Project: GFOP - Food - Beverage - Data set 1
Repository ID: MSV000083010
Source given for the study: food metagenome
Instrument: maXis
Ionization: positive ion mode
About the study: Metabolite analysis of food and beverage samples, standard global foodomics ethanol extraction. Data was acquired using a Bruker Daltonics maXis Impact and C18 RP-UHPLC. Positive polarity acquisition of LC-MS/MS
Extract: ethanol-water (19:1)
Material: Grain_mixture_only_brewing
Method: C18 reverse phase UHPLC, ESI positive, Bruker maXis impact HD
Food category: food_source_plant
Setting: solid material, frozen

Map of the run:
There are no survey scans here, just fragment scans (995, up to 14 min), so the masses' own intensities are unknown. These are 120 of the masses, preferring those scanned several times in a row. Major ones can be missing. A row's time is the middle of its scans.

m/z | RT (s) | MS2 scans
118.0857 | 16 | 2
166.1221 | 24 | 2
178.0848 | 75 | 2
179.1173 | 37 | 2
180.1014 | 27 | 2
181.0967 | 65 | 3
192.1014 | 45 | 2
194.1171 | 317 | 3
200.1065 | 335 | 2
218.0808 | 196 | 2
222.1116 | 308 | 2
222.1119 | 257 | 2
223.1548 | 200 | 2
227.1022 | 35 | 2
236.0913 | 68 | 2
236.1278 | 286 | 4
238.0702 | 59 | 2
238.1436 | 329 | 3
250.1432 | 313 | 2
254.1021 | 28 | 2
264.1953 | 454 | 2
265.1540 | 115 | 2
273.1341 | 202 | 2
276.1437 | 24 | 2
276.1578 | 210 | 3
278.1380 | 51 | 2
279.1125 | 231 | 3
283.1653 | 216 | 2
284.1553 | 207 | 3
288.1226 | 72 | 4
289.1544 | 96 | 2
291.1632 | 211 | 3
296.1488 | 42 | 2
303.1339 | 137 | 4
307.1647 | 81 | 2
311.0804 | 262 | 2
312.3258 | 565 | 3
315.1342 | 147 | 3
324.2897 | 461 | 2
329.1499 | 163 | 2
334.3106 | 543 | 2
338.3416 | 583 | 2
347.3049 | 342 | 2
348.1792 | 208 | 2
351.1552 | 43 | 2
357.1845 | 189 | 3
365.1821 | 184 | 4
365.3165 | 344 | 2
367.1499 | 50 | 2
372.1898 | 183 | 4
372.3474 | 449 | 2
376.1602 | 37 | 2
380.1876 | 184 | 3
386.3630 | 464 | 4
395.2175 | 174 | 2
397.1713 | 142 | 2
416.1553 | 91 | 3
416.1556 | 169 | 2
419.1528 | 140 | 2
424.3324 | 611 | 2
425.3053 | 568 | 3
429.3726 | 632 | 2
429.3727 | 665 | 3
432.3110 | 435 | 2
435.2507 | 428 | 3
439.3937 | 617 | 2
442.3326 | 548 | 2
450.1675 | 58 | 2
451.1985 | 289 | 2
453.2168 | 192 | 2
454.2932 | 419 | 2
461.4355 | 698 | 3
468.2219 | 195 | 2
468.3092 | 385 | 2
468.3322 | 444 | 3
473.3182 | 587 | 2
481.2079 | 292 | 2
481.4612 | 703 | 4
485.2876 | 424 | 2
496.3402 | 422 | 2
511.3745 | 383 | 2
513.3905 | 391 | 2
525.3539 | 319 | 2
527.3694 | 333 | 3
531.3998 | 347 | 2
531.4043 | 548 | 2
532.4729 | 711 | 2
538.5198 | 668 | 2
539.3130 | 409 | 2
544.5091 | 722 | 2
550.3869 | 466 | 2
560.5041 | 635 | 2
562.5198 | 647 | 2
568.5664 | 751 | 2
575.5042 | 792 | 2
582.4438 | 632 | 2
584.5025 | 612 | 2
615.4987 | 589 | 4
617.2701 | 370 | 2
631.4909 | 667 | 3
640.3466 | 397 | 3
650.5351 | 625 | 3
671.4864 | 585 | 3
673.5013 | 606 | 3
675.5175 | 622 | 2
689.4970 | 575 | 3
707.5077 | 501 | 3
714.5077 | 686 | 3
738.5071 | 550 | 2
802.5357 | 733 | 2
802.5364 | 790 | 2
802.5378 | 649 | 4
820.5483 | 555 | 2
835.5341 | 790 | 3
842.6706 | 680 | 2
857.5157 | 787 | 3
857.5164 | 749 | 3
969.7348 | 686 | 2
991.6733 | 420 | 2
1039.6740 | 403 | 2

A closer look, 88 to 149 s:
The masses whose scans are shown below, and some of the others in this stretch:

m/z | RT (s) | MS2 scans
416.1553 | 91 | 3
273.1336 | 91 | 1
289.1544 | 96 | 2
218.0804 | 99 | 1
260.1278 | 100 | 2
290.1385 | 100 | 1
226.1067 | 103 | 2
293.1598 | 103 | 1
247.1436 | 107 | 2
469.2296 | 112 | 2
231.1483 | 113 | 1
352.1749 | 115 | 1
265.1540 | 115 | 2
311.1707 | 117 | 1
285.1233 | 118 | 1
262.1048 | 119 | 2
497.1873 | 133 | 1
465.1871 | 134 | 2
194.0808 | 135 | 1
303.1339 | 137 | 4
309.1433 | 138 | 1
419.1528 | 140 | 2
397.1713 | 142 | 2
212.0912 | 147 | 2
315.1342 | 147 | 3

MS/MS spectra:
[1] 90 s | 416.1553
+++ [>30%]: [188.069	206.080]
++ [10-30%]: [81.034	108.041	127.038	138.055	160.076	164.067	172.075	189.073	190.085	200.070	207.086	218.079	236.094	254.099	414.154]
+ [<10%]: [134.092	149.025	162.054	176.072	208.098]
C18H26NO10+; most likely C18H25NO10 as [M+H]+. No structure assigned. Likely class: Organooxygen compounds.
Fragment ions:
81.034 = C5H5O+
127.038 = C6H7O3+
138.055 = C7H8NO2+
160.076 = C10H10NO+
162.054 = C9H8NO2+
172.075 = C11H10NO+
188.069 = C11H10NO2+
190.085 = C11H12NO2+
200.070 = C12H10NO2+
206.080 = C11H12NO3+

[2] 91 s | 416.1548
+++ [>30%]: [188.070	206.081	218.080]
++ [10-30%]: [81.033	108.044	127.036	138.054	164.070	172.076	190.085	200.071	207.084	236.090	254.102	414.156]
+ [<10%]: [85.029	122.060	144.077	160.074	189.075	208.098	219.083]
C18H26NO10+; most likely C18H25NO10 as [M+H]+. No structure assigned. Likely class: Organooxygen compounds.
Fragment ions:
81.033 = C5H5O+
85.029 = C4H5O2+
108.044 = C6H6NO+
122.060 = C7H8NO+
138.054 = C7H8NO2+
160.074 = C10H10NO+
164.070 = C9H10NO2+
172.076 = C11H10NO+
188.070 = C11H10NO2+
190.085 = C11H12NO2+
200.071 = C12H10NO2+
206.081 = C11H12NO3+
218.080 = C12H12NO3+
236.090 = C12H14NO4+
254.102 = C12H16NO5+

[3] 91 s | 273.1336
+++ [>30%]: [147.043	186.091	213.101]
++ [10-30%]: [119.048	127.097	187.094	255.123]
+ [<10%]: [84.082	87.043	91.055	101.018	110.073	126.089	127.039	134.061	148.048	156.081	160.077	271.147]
C14H17N4O2+; most likely C14H16N4O2 as [M+H]+. No structure assigned. Likely class: Cinnamic acids and derivatives.
Fragment ions:
91.055 = C7H7+
119.048 = C6H5N3+•
127.097 = C5H11N4+
134.061 = C8H8NO+
147.043 = C9H7O2+
156.081 = C11H10N+
186.091 = C12H12NO+ loss of C2H5N3O
213.101 = C13H13N2O+ loss of CH4N2O
255.123 = C14H15N4O+ loss of H2O

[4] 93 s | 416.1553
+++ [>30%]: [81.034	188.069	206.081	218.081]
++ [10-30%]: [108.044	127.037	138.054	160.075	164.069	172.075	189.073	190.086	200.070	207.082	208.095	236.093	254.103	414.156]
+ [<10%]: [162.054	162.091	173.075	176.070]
C18H26NO10+; most likely C18H25NO10 as [M+H]+. No structure assigned. Likely class: Organooxygen compounds.
Fragment ions:
81.034 = C5H5O+
108.044 = C6H6NO+
138.054 = C7H8NO2+
160.075 = C10H10NO+
162.054 = C9H8NO2+
162.091 = C10H12NO+
164.069 = C9H10NO2+
172.075 = C11H10NO+
176.070 = C10H10NO2+
188.069 = C11H10NO2+
190.086 = C11H12NO2+
200.070 = C12H10NO2+
206.081 = C11H12NO3+
208.095 = C11H14NO3+
218.081 = C12H12NO3+
254.103 = C12H16NO5+

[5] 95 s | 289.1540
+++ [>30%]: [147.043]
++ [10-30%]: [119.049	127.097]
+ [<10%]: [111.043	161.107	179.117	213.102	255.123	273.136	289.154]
Tentative composition C16H21N2O3+.
Fragment ions:
111.043 = C6H7O2+
119.049 = C8H7O+
147.043 = C9H7O2+
161.107 = C10H13N2+
179.117 = C10H15N2O+
213.102 = C13H13N2O+ loss of C3H8O2
289.154 = precursor

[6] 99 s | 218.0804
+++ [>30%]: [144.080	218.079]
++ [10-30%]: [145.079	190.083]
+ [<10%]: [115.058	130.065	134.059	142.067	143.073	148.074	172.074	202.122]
C12H12NO3+; most likely C12H11NO3 as [M+H]+. No structure assigned.
Fragment ions:
130.065 = C9H8N+ loss of C3H4O3
134.059 = C8H8NO+ loss of C4H4O2
144.080 = C10H10N+ loss of C2H2O3
218.079 = precursor

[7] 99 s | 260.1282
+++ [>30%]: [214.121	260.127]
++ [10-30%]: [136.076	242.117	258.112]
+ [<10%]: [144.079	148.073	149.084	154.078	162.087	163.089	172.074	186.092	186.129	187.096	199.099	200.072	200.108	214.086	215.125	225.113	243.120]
C15H18NO3+; most likely C15H17NO3 as [M+H]+. No structure assigned.
Fragment ions:
136.076 = C8H10NO+
199.099 = C13H13NO+•
214.086 = C13H12NO2+ loss of C2H6O
214.121 = C14H16NO+ loss of CH2O2
242.117 = C15H16NO2+ loss of H2O
260.127 = precursor

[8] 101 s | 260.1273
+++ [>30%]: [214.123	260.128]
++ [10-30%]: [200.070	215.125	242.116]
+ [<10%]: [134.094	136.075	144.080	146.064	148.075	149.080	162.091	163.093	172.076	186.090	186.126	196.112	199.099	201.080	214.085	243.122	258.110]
C15H18NO3+; most likely C15H17NO3 as [M+H]+. No structure assigned.
Fragment ions:
136.075 = C8H10NO+
144.080 = C10H10N+
148.075 = C9H10NO+
162.091 = C10H12NO+ loss of C5H6O2
172.076 = C11H10NO+ loss of C4H8O2
186.090 = C12H12NO+ loss of C3H6O2
186.126 = C13H16N+ loss of C2H2O3
196.112 = C14H14N+ loss of CH2O2 + H2O
199.099 = C13H13NO+•
200.070 = C12H10NO2+ loss of C3H8O
214.085 = C13H12NO2+ loss of C2H6O
214.123 = C14H16NO+ loss of CH2O2
242.116 = C15H16NO2+ loss of H2O
260.128 = precursor

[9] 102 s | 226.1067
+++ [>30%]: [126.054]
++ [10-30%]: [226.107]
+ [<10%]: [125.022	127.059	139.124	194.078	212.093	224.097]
Tentative composition C11H16NO4+.
Fragment ions:
126.054 = C6H8NO2+
226.107 = precursor

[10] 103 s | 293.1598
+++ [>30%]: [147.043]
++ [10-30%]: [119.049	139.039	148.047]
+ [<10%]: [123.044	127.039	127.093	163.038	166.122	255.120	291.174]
C14H21N4O3+; most likely C14H20N4O3 as [M+H]+. No structure assigned. Likely class: Cinnamic acids and derivatives.
Structure candidates for C14H20N4O3 [M+H]+, most likely first:
N=C(N)NCC(O)CCNC(=O)C=Cc1ccc(O)cc1: 24%
NC(N)=NCCC(O)CNC(=O)C=Cc1ccc(O)cc1: 4%
not listed: 72%
Fragment ions:
119.049 = C8H7O+
123.044 = C7H7O2+
139.039 = C7H7O3+
147.043 = C9H7O2+
166.122 = C10H16NO+

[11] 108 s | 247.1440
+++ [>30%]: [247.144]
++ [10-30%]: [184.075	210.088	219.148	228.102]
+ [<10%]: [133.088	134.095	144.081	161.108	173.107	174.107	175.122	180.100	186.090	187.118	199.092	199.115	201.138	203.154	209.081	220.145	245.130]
Ranked ion formulas (unconfirmed): C14H19N2O2+ 0.68. Assuming C14H19N2O2+: assigned ions: 219.148 C13H19N2O+, 203.154 C13H19N2+, 201.138 C13H17N2+, 184.075 C12H10NO+, 175.122 C11H15N2+, 173.107 C11H13N2+, 161.108 C10H13N2+, 144.081 C10H10N+. Neutral losses: CO to 219.148, CO2 to 203.154, CH2O2 to 201.138.

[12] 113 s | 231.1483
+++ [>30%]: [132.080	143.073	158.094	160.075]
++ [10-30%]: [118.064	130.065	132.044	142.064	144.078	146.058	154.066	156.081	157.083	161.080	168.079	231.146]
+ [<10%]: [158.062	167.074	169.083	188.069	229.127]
Tentative composition C14H19N2O+.
Fragment ions:
118.064 = C8H8N+
130.065 = C9H8N+
132.044 = C8H6NO+ loss of C6H13N
132.080 = C9H10N+ loss of C5H9NO
142.064 = C10H8N+ loss of C4H11NO
143.073 = C10H9N+•
160.075 = C10H10NO+ loss of C4H9N
168.079 = C12H10N+
231.146 = precursor

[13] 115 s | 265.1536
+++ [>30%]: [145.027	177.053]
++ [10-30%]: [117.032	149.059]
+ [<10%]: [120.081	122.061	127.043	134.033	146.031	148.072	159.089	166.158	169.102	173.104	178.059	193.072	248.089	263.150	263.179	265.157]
Level 3: C14H20N2O3 | [M+H]+ | Feruloylputrescine or isomer | COc1cc(C=CC(=O)NCCCCN)ccc1O.
Fragment ions:
117.032 = C8H5O+
145.027 = C9H5O2+
149.059 = C9H9O2+
177.053 = C10H9O3+ loss of C4H12N2

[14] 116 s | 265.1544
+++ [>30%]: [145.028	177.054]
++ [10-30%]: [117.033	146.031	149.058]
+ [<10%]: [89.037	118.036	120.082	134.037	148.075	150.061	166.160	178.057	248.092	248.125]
C14H20N2O3, seen as [M+H]+; assigned to Feruloylputrescine, COc1cc(C=CC(=O)NCCCCN)ccc1O. Likely class: Cinnamic acids and derivatives.
Structure candidates for C14H20N2O3 [M+H]+, most likely first:
Feruloylputrescine, COc1cc(C=CC(=O)NCCCCN)ccc1O: 95%
not listed: 5%
Fragment ions:
117.033 = C8H5O+
145.028 = C9H5O2+
148.075 = C9H10NO+
149.058 = C9H9O2+ (*C=Cc1ccc(O)c(OC)c1)
177.054 = C10H9O3+ feruloyl acylium

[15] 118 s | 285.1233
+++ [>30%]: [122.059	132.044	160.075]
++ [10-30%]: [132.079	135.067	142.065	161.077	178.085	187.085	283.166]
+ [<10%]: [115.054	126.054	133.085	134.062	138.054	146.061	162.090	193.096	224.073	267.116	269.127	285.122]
C16H17N2O3+; most likely C16H16N2O3 as [M+H]+. No structure assigned.
Fragment ions:
115.054 = C9H7+
122.059 = C7H8NO+
126.054 = C6H8NO2+
132.044 = C8H6NO+
135.067 = C8H9NO+•
138.054 = C7H8NO2+
142.065 = C10H8N+
160.075 = C10H10NO+
162.090 = C10H12NO+
178.085 = C10H12NO2+
187.085 = C11H11N2O+ loss of C5H6O2
193.096 = C10H13N2O2+ loss of C6H4O
285.122 = precursor

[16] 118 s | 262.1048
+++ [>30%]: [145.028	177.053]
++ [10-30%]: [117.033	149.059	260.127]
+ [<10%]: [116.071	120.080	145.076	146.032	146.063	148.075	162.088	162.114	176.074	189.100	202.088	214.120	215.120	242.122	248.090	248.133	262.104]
Low-mass fragments fit 120.080 C8H10N+, 116.071 C5H10NO2+.

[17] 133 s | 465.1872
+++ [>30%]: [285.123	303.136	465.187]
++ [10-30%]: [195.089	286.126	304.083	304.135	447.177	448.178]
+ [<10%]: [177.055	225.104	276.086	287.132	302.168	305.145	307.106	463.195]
C22H29N2O9+; most likely C22H28N2O9 as [M+H]+. No structure assigned. Likely class: Harmala alkaloids.
Fragment ions:
177.055 = C10H9O3+
195.089 = C10H13NO3+•
276.086 = C14H14NO5+
285.123 = C16H17N2O3+
303.136 = C21H19O2+
447.177 = C22H27N2O8+ loss of H2O
465.187 = precursor

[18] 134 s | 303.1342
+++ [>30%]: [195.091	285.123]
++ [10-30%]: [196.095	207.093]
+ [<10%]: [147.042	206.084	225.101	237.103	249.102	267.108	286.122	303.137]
Ion formula C16H19N2O4+; adduct and structure open. Likely class: Harmala alkaloids.
Fragment ions:
195.091 = C13H11N2+
225.101 = C14H13N2O+ loss of C2H6O3
285.123 = C16H17N2O3+ loss of H2O

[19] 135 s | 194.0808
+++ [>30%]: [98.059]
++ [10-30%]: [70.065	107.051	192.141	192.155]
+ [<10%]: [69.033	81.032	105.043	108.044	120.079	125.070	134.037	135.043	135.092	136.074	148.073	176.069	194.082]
C10H12NO3+; most likely C10H11NO3 as [M+H]+. No structure assigned.
Structure candidates for C10H11NO3 [M+H]+, most likely first:
1-[2-(furan-2-yl)-2-oxoethyl]pyrrolidin-2-one, O=C(CN1CCCC1=O)c1ccco1: 40%
not listed: 60%
Fragment ions:
69.033 = C4H5O+
70.065 = C4H8N+
98.059 = C5H8NO+ loss of C5H4O2
108.044 = C6H6NO+ loss of C4H6O2
135.043 = C8H7O2+ loss of C2H5NO
176.069 = C10H10NO2+ loss of H2O
194.082 = precursor

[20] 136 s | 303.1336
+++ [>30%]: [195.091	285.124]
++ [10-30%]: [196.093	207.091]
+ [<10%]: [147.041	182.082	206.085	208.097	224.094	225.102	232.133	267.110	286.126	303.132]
Ion formula C16H19N2O4+; adduct and structure open. Likely class: Harmala alkaloids.
Fragment ions:
195.091 = C13H11N2+
207.091 = C14H11N2+
225.102 = C14H13N2O+ loss of C2H6O3
285.124 = C16H17N2O3+ loss of H2O
303.132 = precursor

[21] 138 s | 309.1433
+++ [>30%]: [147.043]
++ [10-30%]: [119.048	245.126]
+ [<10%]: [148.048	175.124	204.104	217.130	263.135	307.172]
Ranked ion formulas (unconfirmed): C15H21N2O5+ 0.59. Top candidate: [M+H]+ of C15H20N2O5. Assuming C15H21N2O5+: assigned product ions: 245.126 C14H17N2O2+, 147.043 C9H7O2+, 119.048 C8H7O+. Neutral losses: CH2O2 + H2O to 245.126.

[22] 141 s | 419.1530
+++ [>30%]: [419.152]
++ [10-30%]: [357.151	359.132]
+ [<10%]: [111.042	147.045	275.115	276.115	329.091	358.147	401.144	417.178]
Tentatively COCC(=O)Nc1cccc(C2(c3ccc(OC(F)F)cc3)N=C(N)N(C)C2=O)c1 (C20H20F2N4O4, [M+H]+). This scan alone may not settle the call.
Structure candidates for C20H20F2N4O4 [M+H]+, most likely first:
COCC(=O)Nc1cccc(C2(c3ccc(OC(F)F)cc3)N=C(N)N(C)C2=O)c1: 52%
not listed: 48%
Fragment ions:
147.045 = C6H8FO3+
329.091 = C17H14FN2O4+ loss of C3H7FN2
357.151 = C19H19F2N4O+ loss of CH2O3
419.152 = precursor

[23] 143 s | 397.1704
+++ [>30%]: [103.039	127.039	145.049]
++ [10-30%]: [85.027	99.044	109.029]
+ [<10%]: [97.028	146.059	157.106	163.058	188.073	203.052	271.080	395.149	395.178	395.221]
C16H29O11+; most likely C16H28O11 as [M+H]+. No structure assigned. Likely class: Saccharolipids.
Fragment ions:
97.028 = C5H5O2+
99.044 = C5H7O2+
103.039 = C4H7O3+
127.039 = C6H7O3+
145.049 = C6H9O4+

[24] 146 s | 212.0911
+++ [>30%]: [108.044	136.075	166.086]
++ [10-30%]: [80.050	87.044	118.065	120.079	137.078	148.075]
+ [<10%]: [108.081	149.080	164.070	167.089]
C10H14NO4+; most likely C10H13NO4 as [M+H]+. No structure assigned.
Structure candidates for C10H13NO4 [M+H]+, most likely first:
4-[2-formyl-5-(hydroxymethyl)pyrrol-1-yl]butanoic acid, O=Cc1ccc(CO)n1CCCC(=O)O: 33%
2-[2-formyl-5-(hydroxymethyl)pyrrol-1-yl]butanoic acid, CCC(C(=O)O)n1c(C=O)ccc1CO: 4%
not listed: 63%
Fragment ions:
80.050 = C5H6N+
87.044 = C4H7O2+
108.044 = C6H6NO+
118.065 = C8H8N+ loss of C2H6O4
120.079 = C8H10N+ loss of C2H4O4
136.075 = C8H10NO+ loss of C2H4O3
148.075 = C9H10NO+ loss of CH2O2 + H2O
164.070 = C9H10NO2+ loss of CH4O2
166.086 = C9H12NO2+ loss of CH2O2

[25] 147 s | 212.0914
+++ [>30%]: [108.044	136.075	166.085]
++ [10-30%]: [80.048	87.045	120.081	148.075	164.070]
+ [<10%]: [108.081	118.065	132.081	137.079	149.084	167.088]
C10H14NO4+; most likely C10H13NO4 as [M+H]+. No structure assigned.
Structure candidates for C10H13NO4 [M+H]+, most likely first:
4-[2-formyl-5-(hydroxymethyl)pyrrol-1-yl]butanoic acid, O=Cc1ccc(CO)n1CCCC(=O)O: 33%
2-[2-formyl-5-(hydroxymethyl)pyrrol-1-yl]butanoic acid, CCC(C(=O)O)n1c(C=O)ccc1CO: 4%
not listed: 63%
Fragment ions:
80.048 = C5H6N+
87.045 = C4H7O2+
108.044 = C6H6NO+
118.065 = C8H8N+ loss of C2H6O4
120.081 = C8H10N+ loss of C2H4O4
132.081 = C9H10N+ loss of CH4O4
136.075 = C8H10NO+ loss of C2H4O3
148.075 = C9H10NO+ loss of CH2O2 + H2O
164.070 = C9H10NO2+ loss of CH4O2
166.085 = C9H12NO2+ loss of CH2O2

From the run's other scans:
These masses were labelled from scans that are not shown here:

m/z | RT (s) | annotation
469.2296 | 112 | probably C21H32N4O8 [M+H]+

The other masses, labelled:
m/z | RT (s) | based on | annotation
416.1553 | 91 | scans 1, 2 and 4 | probably C18H25NO10 [M+H]+
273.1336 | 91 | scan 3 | probably C14H16N4O2 [M+H]+
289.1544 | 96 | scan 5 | tentatively C16H21N2O3+
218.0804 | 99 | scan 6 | probably C12H11NO3 [M+H]+
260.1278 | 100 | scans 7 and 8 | probably C15H17NO3 [M+H]+
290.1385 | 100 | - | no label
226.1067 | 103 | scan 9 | tentatively C11H16NO4+
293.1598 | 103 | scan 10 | probably C14H20N4O3 [M+H]+
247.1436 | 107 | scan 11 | no label
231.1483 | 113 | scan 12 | tentatively C14H19N2O+
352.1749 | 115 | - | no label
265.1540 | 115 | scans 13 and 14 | Feruloylputrescine, C14H20N2O3 [M+H]+
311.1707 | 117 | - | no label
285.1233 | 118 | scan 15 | probably C16H16N2O3 [M+H]+
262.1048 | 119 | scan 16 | no label
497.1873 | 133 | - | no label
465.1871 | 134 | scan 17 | probably C22H28N2O9 [M+H]+
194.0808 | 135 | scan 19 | probably C10H11NO3 [M+H]+
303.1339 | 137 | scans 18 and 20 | C16H19N2O4+
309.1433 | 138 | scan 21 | no label
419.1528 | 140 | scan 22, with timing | tentatively COCC(=O)Nc1cccc(C2(c3ccc(OC(F)F)cc3)N=C(N)N(C)C2=O)c1, C20H20F2N4O4 [M+H]+, though it may just be [M+Na]+ of the molecule that gives 397.1713 (C16H28O11)
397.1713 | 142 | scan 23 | probably C16H28O11 [M+H]+
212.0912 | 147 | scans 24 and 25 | probably C10H13NO4 [M+H]+
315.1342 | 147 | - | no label